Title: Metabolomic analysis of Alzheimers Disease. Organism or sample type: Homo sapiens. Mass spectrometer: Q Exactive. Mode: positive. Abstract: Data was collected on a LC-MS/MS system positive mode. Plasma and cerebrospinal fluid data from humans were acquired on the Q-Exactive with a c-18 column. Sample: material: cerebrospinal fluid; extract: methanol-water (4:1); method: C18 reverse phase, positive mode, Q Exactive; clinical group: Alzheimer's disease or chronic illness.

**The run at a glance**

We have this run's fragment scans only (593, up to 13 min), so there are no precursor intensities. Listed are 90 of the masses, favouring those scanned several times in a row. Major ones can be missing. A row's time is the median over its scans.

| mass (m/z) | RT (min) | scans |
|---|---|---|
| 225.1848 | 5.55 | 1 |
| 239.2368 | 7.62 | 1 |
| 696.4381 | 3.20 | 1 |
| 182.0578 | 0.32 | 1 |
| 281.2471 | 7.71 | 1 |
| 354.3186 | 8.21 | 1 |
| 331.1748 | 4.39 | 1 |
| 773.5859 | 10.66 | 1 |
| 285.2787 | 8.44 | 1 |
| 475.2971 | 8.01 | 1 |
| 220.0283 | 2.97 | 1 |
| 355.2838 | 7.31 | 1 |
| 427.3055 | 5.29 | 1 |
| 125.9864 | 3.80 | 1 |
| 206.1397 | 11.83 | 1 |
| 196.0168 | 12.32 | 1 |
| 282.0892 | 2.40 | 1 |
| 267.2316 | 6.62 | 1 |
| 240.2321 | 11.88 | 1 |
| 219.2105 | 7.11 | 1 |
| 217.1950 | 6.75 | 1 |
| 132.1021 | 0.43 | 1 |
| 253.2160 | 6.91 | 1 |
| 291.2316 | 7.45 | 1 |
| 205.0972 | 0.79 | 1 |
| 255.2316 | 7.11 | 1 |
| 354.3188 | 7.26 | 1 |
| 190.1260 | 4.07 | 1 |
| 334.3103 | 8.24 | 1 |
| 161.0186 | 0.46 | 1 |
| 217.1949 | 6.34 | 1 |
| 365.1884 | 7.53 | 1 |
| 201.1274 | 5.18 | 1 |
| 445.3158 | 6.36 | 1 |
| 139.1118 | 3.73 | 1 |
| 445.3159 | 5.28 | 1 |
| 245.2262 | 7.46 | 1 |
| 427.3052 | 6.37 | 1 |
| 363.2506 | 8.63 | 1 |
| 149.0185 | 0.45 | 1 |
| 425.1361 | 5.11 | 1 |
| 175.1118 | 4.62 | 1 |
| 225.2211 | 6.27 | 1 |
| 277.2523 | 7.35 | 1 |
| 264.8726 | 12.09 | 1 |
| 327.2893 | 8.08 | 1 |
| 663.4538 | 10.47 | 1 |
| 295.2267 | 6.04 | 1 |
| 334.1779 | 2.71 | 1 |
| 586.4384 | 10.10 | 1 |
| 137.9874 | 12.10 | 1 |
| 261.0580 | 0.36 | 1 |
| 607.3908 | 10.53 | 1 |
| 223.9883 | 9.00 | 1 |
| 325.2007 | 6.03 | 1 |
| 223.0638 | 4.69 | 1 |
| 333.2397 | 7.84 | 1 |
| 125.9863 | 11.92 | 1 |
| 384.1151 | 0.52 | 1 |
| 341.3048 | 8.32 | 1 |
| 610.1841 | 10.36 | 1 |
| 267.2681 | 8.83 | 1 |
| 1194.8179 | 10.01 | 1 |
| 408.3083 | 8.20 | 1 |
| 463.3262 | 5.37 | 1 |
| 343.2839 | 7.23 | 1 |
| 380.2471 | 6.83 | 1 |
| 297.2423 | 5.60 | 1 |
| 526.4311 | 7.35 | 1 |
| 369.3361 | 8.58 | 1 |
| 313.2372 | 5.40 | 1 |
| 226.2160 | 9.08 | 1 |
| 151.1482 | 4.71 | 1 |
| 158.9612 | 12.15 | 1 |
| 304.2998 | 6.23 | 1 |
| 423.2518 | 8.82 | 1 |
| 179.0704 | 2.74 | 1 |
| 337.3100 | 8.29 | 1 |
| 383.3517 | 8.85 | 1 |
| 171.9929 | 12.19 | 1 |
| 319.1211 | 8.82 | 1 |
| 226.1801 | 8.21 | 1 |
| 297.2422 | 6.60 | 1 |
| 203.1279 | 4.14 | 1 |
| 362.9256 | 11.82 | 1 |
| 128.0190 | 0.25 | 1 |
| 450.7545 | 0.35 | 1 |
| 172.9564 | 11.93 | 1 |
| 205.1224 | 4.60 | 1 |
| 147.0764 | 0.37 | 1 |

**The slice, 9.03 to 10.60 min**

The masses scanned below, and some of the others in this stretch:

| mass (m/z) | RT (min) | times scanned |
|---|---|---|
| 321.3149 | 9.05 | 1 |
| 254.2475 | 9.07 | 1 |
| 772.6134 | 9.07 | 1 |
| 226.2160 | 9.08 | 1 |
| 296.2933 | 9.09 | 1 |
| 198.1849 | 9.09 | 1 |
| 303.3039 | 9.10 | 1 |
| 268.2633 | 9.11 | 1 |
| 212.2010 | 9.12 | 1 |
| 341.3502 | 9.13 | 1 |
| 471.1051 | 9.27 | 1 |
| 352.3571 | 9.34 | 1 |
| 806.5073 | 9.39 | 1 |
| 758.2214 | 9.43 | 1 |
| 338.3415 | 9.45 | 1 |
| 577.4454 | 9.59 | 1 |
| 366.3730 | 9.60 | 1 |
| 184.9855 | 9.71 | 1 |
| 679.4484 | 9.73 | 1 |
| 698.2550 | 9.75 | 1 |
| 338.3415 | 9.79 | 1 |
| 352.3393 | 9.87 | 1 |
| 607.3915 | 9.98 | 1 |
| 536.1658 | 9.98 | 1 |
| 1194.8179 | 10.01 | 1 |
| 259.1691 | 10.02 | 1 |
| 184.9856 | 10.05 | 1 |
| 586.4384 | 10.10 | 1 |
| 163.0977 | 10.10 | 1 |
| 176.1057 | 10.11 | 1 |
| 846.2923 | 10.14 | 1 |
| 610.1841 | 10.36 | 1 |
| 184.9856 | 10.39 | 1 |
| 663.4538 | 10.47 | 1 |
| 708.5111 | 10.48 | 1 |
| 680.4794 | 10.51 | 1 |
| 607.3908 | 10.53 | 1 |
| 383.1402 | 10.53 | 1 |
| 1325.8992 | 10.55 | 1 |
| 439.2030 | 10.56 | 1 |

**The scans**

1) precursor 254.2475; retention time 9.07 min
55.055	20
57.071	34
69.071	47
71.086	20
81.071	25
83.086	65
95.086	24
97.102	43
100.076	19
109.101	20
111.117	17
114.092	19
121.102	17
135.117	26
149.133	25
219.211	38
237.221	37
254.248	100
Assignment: Likely formula C16H31NO ([M+H]+, ion C16H32NO+). Likely class: Fatty Acyls.
Peak assignments:
- 55.055 = C4H7+
- 57.071 = C4H9+
- 69.071 = C5H9+
- 71.086 = C5H11+
- 81.071 = C6H9+
- 83.086 = C6H11+
- 95.086 = C7H11+
- 97.102 = C7H13+
- 100.076 = C5H10NO+
- 109.101 = C8H13+
- 111.117 = C8H15+
- 114.092 = C6H12NO+
- 121.102 = C9H13+
- 135.117 = C10H15+
- 219.211 = C16H27+ (loss of H2O + NH3)
- 254.248 = precursor

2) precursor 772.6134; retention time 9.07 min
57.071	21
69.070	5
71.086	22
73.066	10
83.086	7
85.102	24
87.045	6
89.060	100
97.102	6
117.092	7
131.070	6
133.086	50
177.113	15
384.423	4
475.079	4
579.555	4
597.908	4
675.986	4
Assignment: [M+NH4]+ of C40H82O12; a weak lead is CCCCCCCCCCCCCCCCCCOCCOCCOCCOCCOCCOCCOCCOCCOCCOCCOCCO or something close to it. Likely class: Organooxygen compounds.
Peak assignments:
- 57.071 = C4H9+
- 69.070 = C5H9+
- 71.086 = C5H11+
- 73.066 = C4H9O+
- 83.086 = C6H11+
- 85.102 = C6H13+
- 87.045 = C4H7O2+
- 89.060 = C4H9O2+
- 97.102 = C7H13+
- 117.092 = C6H13O2+
- 131.070 = C6H11O3+
- 133.086 = C6H13O3+
- 177.113 = C8H17O4+

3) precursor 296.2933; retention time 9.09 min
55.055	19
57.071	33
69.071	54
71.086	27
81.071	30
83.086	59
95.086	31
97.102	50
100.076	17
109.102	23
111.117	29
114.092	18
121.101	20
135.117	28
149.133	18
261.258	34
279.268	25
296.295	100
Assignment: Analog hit: FA 22:1 amide | [M+H]+ | delta -42.0470 | -C3H6. Ion C19H38NO+, neutral C19H37NO. Probably C3H6 fewer (shorter chain); the site is not known.
Peak assignments:
- 55.055 = C4H7+
- 57.071 = C4H9+
- 69.071 = C5H9+
- 71.086 = C5H11+
- 81.071 = C6H9+
- 83.086 = C6H11+
- 95.086 = C7H11+
- 97.102 = C7H13+
- 100.076 = C5H10NO+
- 109.102 = C8H13+
- 111.117 = C8H15+
- 114.092 = C6H12NO+
- 121.101 = C9H13+
- 135.117 = C10H15+
- 149.133 = C11H17+
- 261.258 = C19H33+ (loss of H2O + NH3)
- 279.268 = C19H35O+ (loss of NH3)
- 296.295 = precursor

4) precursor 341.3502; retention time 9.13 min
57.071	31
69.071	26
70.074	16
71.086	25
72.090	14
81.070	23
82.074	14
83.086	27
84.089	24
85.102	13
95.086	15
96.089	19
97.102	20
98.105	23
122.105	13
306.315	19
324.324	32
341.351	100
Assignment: Losses from the precursor: NH3 to 324.324, H2O + NH3 to 306.315. Low-mass fragments fit 97.102 C7H13+, 95.086 C7H11+, 85.102 C6H13+, 83.086 C6H11+, 81.070 C6H9+, 71.086 C5H11+, 69.071 C5H9+.

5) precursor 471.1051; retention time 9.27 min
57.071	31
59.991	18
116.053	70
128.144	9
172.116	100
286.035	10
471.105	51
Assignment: Likely aluminium adduct ion: AlC17H25O12Na+.

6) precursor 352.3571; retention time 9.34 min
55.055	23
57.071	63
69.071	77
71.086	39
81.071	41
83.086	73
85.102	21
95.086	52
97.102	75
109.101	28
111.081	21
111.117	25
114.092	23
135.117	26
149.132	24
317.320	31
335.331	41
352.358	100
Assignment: Likely formula C23H45NO ([M+H]+, ion C23H46NO+).
Peak assignments:
- 55.055 = C4H7+
- 57.071 = C4H9+
- 69.071 = C5H9+
- 71.086 = C5H11+
- 81.071 = C6H9+
- 83.086 = C6H11+
- 85.102 = C6H13+
- 95.086 = C7H11+
- 97.102 = C7H13+
- 109.101 = C8H13+
- 111.081 = C7H11O+
- 111.117 = C8H15+
- 114.092 = C6H12NO+
- 135.117 = C10H15+
- 149.132 = C11H17+
- 335.331 = C23H43O+ (loss of NH3)
- 352.358 = precursor

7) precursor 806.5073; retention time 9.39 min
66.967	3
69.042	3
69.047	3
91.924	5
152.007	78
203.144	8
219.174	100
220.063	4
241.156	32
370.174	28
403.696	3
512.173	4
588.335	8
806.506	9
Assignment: Tentatively Irganox 3114, CC(C)(C)c1cc(Cn2c(=O)n(Cc3cc(C(C)(C)C)c(O)c(C(C)(C)C)c3)c(=O)n(Cc3cc(C(C)(C)C)c(O)c(C(C)(C)C)c3)c2=O)cc(C(C)(C)C)c1O (C48H69N3O6, [M+Na]+).
Peak assignments:
- 152.007 = C3H3N3NaO3+
- 203.144 = C14H19O+
- 219.174 = C15H23O+
- 241.156 = C12H21N2O3+
- 370.174 = C29H22+•
- 588.335 = C36H46NO6+
- 806.506 = precursor
Structure candidates for C48H69N3O6 [M+Na]+, most likely first:
- Irganox 3114, CC(C)(C)c1cc(Cn2c(=O)n(Cc3cc(C(C)(C)C)c(O)c(C(C)(C)C)c3)c(=O)n(Cc3cc(C(C)(C)C)c(O)c(C(C)(C)C)c3)c2=O)cc(C(C)(C)C)c1O 68%
- something else 32%

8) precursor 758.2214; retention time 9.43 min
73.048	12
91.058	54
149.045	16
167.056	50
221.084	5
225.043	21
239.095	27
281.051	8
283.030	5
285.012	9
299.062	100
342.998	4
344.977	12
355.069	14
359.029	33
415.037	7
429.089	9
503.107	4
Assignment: Likely siloxane background ion.

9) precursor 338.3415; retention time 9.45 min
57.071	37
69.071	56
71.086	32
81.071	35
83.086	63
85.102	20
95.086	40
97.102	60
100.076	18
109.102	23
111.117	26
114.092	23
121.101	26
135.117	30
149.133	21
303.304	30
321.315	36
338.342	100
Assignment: Likely formula C22H43NO ([M+H]+, ion C22H44NO+).
Peak assignments:
- 57.071 = C4H9+
- 69.071 = C5H9+
- 71.086 = C5H11+
- 81.071 = C6H9+
- 83.086 = C6H11+
- 85.102 = C6H13+
- 95.086 = C7H11+
- 97.102 = C7H13+
- 100.076 = C5H10NO+
- 109.102 = C8H13+
- 111.117 = C8H15+
- 114.092 = C6H12NO+
- 121.101 = C9H13+
- 135.117 = C10H15+
- 149.133 = C11H17+
- 321.315 = C22H41O+ (loss of NH3)
- 338.342 = precursor

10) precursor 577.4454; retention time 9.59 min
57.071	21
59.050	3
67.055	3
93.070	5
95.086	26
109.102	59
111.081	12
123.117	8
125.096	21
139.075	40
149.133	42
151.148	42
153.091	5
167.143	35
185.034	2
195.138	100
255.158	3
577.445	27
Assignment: Ion formula probably C35H61O6+.
Peak assignments:
- 57.071 = C4H9+
- 93.070 = C7H9+
- 95.086 = C7H11+
- 109.102 = C8H13+
- 111.081 = C7H11O+
- 123.117 = C9H15+
- 125.096 = C8H13O+
- 139.075 = C8H11O2+
- 149.133 = C11H17+
- 151.148 = C11H19+
- 153.091 = C9H13O2+
- 167.143 = C11H19O+
- 195.138 = C12H19O2+
- 577.445 = precursor

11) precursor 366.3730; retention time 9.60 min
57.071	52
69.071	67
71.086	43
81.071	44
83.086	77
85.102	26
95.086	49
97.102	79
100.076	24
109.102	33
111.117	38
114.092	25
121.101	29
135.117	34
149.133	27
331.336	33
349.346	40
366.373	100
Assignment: Likely formula C24H47NO ([M+H]+, ion C24H48NO+).
Peak assignments:
- 57.071 = C4H9+
- 69.071 = C5H9+
- 71.086 = C5H11+
- 81.071 = C6H9+
- 83.086 = C6H11+
- 85.102 = C6H13+
- 95.086 = C7H11+
- 97.102 = C7H13+
- 100.076 = C5H10NO+
- 109.102 = C8H13+
- 111.117 = C8H15+
- 114.092 = C6H12NO+
- 121.101 = C9H13+
- 135.117 = C10H15+
- 149.133 = C11H17+
- 331.336 = C24H43+ (loss of H2O + NH3)
- 349.346 = C24H45O+ (loss of NH3)
- 366.373 = precursor

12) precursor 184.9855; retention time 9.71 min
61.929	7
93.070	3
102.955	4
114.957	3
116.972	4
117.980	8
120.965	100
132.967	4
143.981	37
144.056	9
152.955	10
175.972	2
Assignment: Likely inorganic or metal-containing ion.

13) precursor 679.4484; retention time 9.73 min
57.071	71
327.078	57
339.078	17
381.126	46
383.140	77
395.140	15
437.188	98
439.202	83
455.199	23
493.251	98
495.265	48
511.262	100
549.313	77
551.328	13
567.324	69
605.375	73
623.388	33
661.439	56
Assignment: Tentative formulas, best first: C44H59N2O4+ 0.13. Losses from the precursor: H2O to 661.439, C4H8 to 623.388.

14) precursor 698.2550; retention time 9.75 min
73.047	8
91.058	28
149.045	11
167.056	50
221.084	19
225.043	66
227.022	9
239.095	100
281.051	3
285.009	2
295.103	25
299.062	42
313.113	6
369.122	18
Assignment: Likely siloxane background ion.

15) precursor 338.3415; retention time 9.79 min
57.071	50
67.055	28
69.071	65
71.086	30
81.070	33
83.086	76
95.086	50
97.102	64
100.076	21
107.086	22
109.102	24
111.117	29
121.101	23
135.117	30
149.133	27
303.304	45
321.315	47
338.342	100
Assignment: Likely formula C22H43NO ([M+H]+, ion C22H44NO+). Likely class: Fatty Acyls.
Peak assignments:
- 57.071 = C4H9+
- 67.055 = C5H7+
- 69.071 = C5H9+
- 71.086 = C5H11+
- 81.070 = C6H9+
- 83.086 = C6H11+
- 95.086 = C7H11+
- 97.102 = C7H13+
- 100.076 = C5H10NO+
- 107.086 = C8H11+
- 109.102 = C8H13+
- 111.117 = C8H15+
- 121.101 = C9H13+
- 135.117 = C10H15+
- 149.133 = C11H17+
- 338.342 = precursor

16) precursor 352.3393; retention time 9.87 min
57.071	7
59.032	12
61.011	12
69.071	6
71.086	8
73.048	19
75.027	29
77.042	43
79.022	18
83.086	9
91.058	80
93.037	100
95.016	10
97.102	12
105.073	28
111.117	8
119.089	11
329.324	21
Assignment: Low-mass fragments fit 111.117 C8H15+, 97.102 C7H13+, 83.086 C6H11+, 71.086 C5H11+, 69.071 C5H9+.

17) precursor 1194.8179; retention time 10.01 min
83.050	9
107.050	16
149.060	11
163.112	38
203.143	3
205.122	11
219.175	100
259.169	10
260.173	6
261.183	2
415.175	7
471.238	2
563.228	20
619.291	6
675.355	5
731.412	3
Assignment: Likely Antioxidant 1010, CC(C)(C)c1cc(CCC(=O)OCC(COC(=O)CCc2cc(C(C)(C)C)c(O)c(C(C)(C)C)c2)(COC(=O)CCc2cc(C(C)(C)C)c(O)c(C(C)(C)C)c2)COC(=O)CCc2cc(C(C)(C)C)c(O)c(C(C)(C)C)c2)cc(C(C)(C)C)c1O (C73H108O12, [M+NH4]+).
Peak assignments:
- 83.050 = C5H7O+
- 107.050 = C7H7O+ hydroxybenzyl
- 149.060 = C9H9O2+
- 163.112 = C11H15O+
- 205.122 = C13H17O2+
- 219.175 = C15H23O+
- 259.169 = C17H23O2+
- 675.355 = C40H51O9+
Structure candidates for C73H108O12 [M+NH4]+, most likely first:
- Antioxidant 1010, CC(C)(C)c1cc(CCC(=O)OCC(COC(=O)CCc2cc(C(C)(C)C)c(O)c(C(C)(C)C)c2)(COC(=O)CCc2cc(C(C)(C)C)c(O)c(C(C)(C)C)c2)COC(=O)CCc2cc(C(C)(C)C)c(O)c(C(C)(C)C)c2)cc(C(C)(C)C)c1O 84%
- something else 16%

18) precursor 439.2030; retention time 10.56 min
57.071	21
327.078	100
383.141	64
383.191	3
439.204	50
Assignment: Likely formula C26H31O4P ([M+H]+, ion C26H32O4P+).
Peak assignments:
- 57.071 = C4H9+
- 327.078 = C18H16O4P+
- 383.141 = C22H24O4P+ (loss of C4H8)
- 439.204 = precursor
Structure candidates for C26H31O4P [M+H]+, most likely first:
- bis(4-tert-butylphenyl) phenyl phosphate, CC(C)(C)c1ccc(OP(=O)(Oc2ccccc2)Oc2ccc(C(C)(C)C)cc2)cc1 16%
- bis(2-tert-butylphenyl) phenyl phosphate, CC(C)(C)c1ccccc1OP(=O)(Oc1ccccc1)Oc1ccccc1C(C)(C)C 15%
- (2,4-ditert-butylphenyl) diphenyl phosphate, CC(C)(C)c1ccc(OP(=O)(Oc2ccccc2)Oc2ccccc2)c(C(C)(C)C)c1 5%
- bis(3-tert-butylphenyl) phenyl phosphate, CC(C)(C)c1cccc(OP(=O)(Oc2ccccc2)Oc2cccc(C(C)(C)C)c2)c1 3%
- something else 61%

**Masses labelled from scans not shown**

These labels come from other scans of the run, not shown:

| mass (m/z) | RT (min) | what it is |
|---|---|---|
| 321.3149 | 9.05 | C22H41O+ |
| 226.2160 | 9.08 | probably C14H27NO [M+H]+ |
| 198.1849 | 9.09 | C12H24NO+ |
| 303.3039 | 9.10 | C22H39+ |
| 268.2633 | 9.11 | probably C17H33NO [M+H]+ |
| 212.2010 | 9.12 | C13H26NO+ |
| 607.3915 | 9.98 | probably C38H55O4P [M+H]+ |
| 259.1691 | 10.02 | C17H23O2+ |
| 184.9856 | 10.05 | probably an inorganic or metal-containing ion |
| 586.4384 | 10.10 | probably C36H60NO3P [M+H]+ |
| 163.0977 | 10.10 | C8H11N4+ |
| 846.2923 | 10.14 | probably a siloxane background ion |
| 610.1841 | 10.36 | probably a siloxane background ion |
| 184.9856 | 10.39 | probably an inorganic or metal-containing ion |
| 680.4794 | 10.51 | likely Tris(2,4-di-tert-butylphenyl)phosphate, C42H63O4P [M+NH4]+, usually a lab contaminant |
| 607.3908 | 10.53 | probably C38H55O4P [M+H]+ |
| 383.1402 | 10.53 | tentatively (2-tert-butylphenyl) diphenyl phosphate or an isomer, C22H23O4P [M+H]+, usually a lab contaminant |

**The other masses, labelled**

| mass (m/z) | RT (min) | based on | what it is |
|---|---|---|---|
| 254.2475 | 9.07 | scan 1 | probably C16H31NO [M+H]+ |
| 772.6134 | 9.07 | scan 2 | tentatively CCCCCCCCCCCCCCCCCCOCCOCCOCCOCCOCCOCCOCCOCCOCCOCCOCCO or an isomer, C40H82O12 [M+NH4]+, usually a lab contaminant |
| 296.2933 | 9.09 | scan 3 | probably C19H37NO [M+H]+ |
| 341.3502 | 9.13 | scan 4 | unknown |
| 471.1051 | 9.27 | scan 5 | probably an aluminium adduct ion |
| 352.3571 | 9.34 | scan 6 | probably C23H45NO [M+H]+ |
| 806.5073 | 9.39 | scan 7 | tentatively Irganox 3114, C48H69N3O6 [M+Na]+, usually a lab contaminant |
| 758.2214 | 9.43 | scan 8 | probably a siloxane background ion |
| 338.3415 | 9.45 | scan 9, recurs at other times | probably C22H43NO [M+H]+ (perhaps background, or a peak's tail) |
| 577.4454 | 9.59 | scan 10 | tentatively C35H61O6+ |
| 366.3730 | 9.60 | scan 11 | probably C24H47NO [M+H]+ |
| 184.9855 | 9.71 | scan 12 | probably an inorganic or metal-containing ion |
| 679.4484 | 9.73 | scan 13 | unknown |
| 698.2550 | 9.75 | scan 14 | probably a siloxane background ion |
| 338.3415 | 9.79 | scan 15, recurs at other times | probably C22H43NO [M+H]+ (perhaps background, or a peak's tail) |
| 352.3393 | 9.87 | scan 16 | unknown |
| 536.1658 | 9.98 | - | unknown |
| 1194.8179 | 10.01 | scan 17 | likely Antioxidant 1010, C73H108O12 [M+NH4]+, usually a lab contaminant |
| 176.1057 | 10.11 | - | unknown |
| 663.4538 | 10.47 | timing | probably [M+H]+ of the molecule that gives 680.4794 (likely Tris(2,4-di-tert-butylphenyl)phosphate), usually a lab contaminant |
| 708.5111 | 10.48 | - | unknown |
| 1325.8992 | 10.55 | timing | probably [2M+H]+ of the molecule that gives 680.4794 (likely Tris(2,4-di-tert-butylphenyl)phosphate), usually a lab contaminant |
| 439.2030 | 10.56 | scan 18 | probably C26H31O4P [M+H]+ |

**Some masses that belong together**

- At 10.51 min, 3 masses probably come from one molecule, likely Tris(2,4-di-tert-butylphenyl)phosphate (C42H63O4P), usually a lab contaminant: 680.4794 [M+NH4]+, 663.4538 [M+H]+ and 1325.8992 [2M+H]+.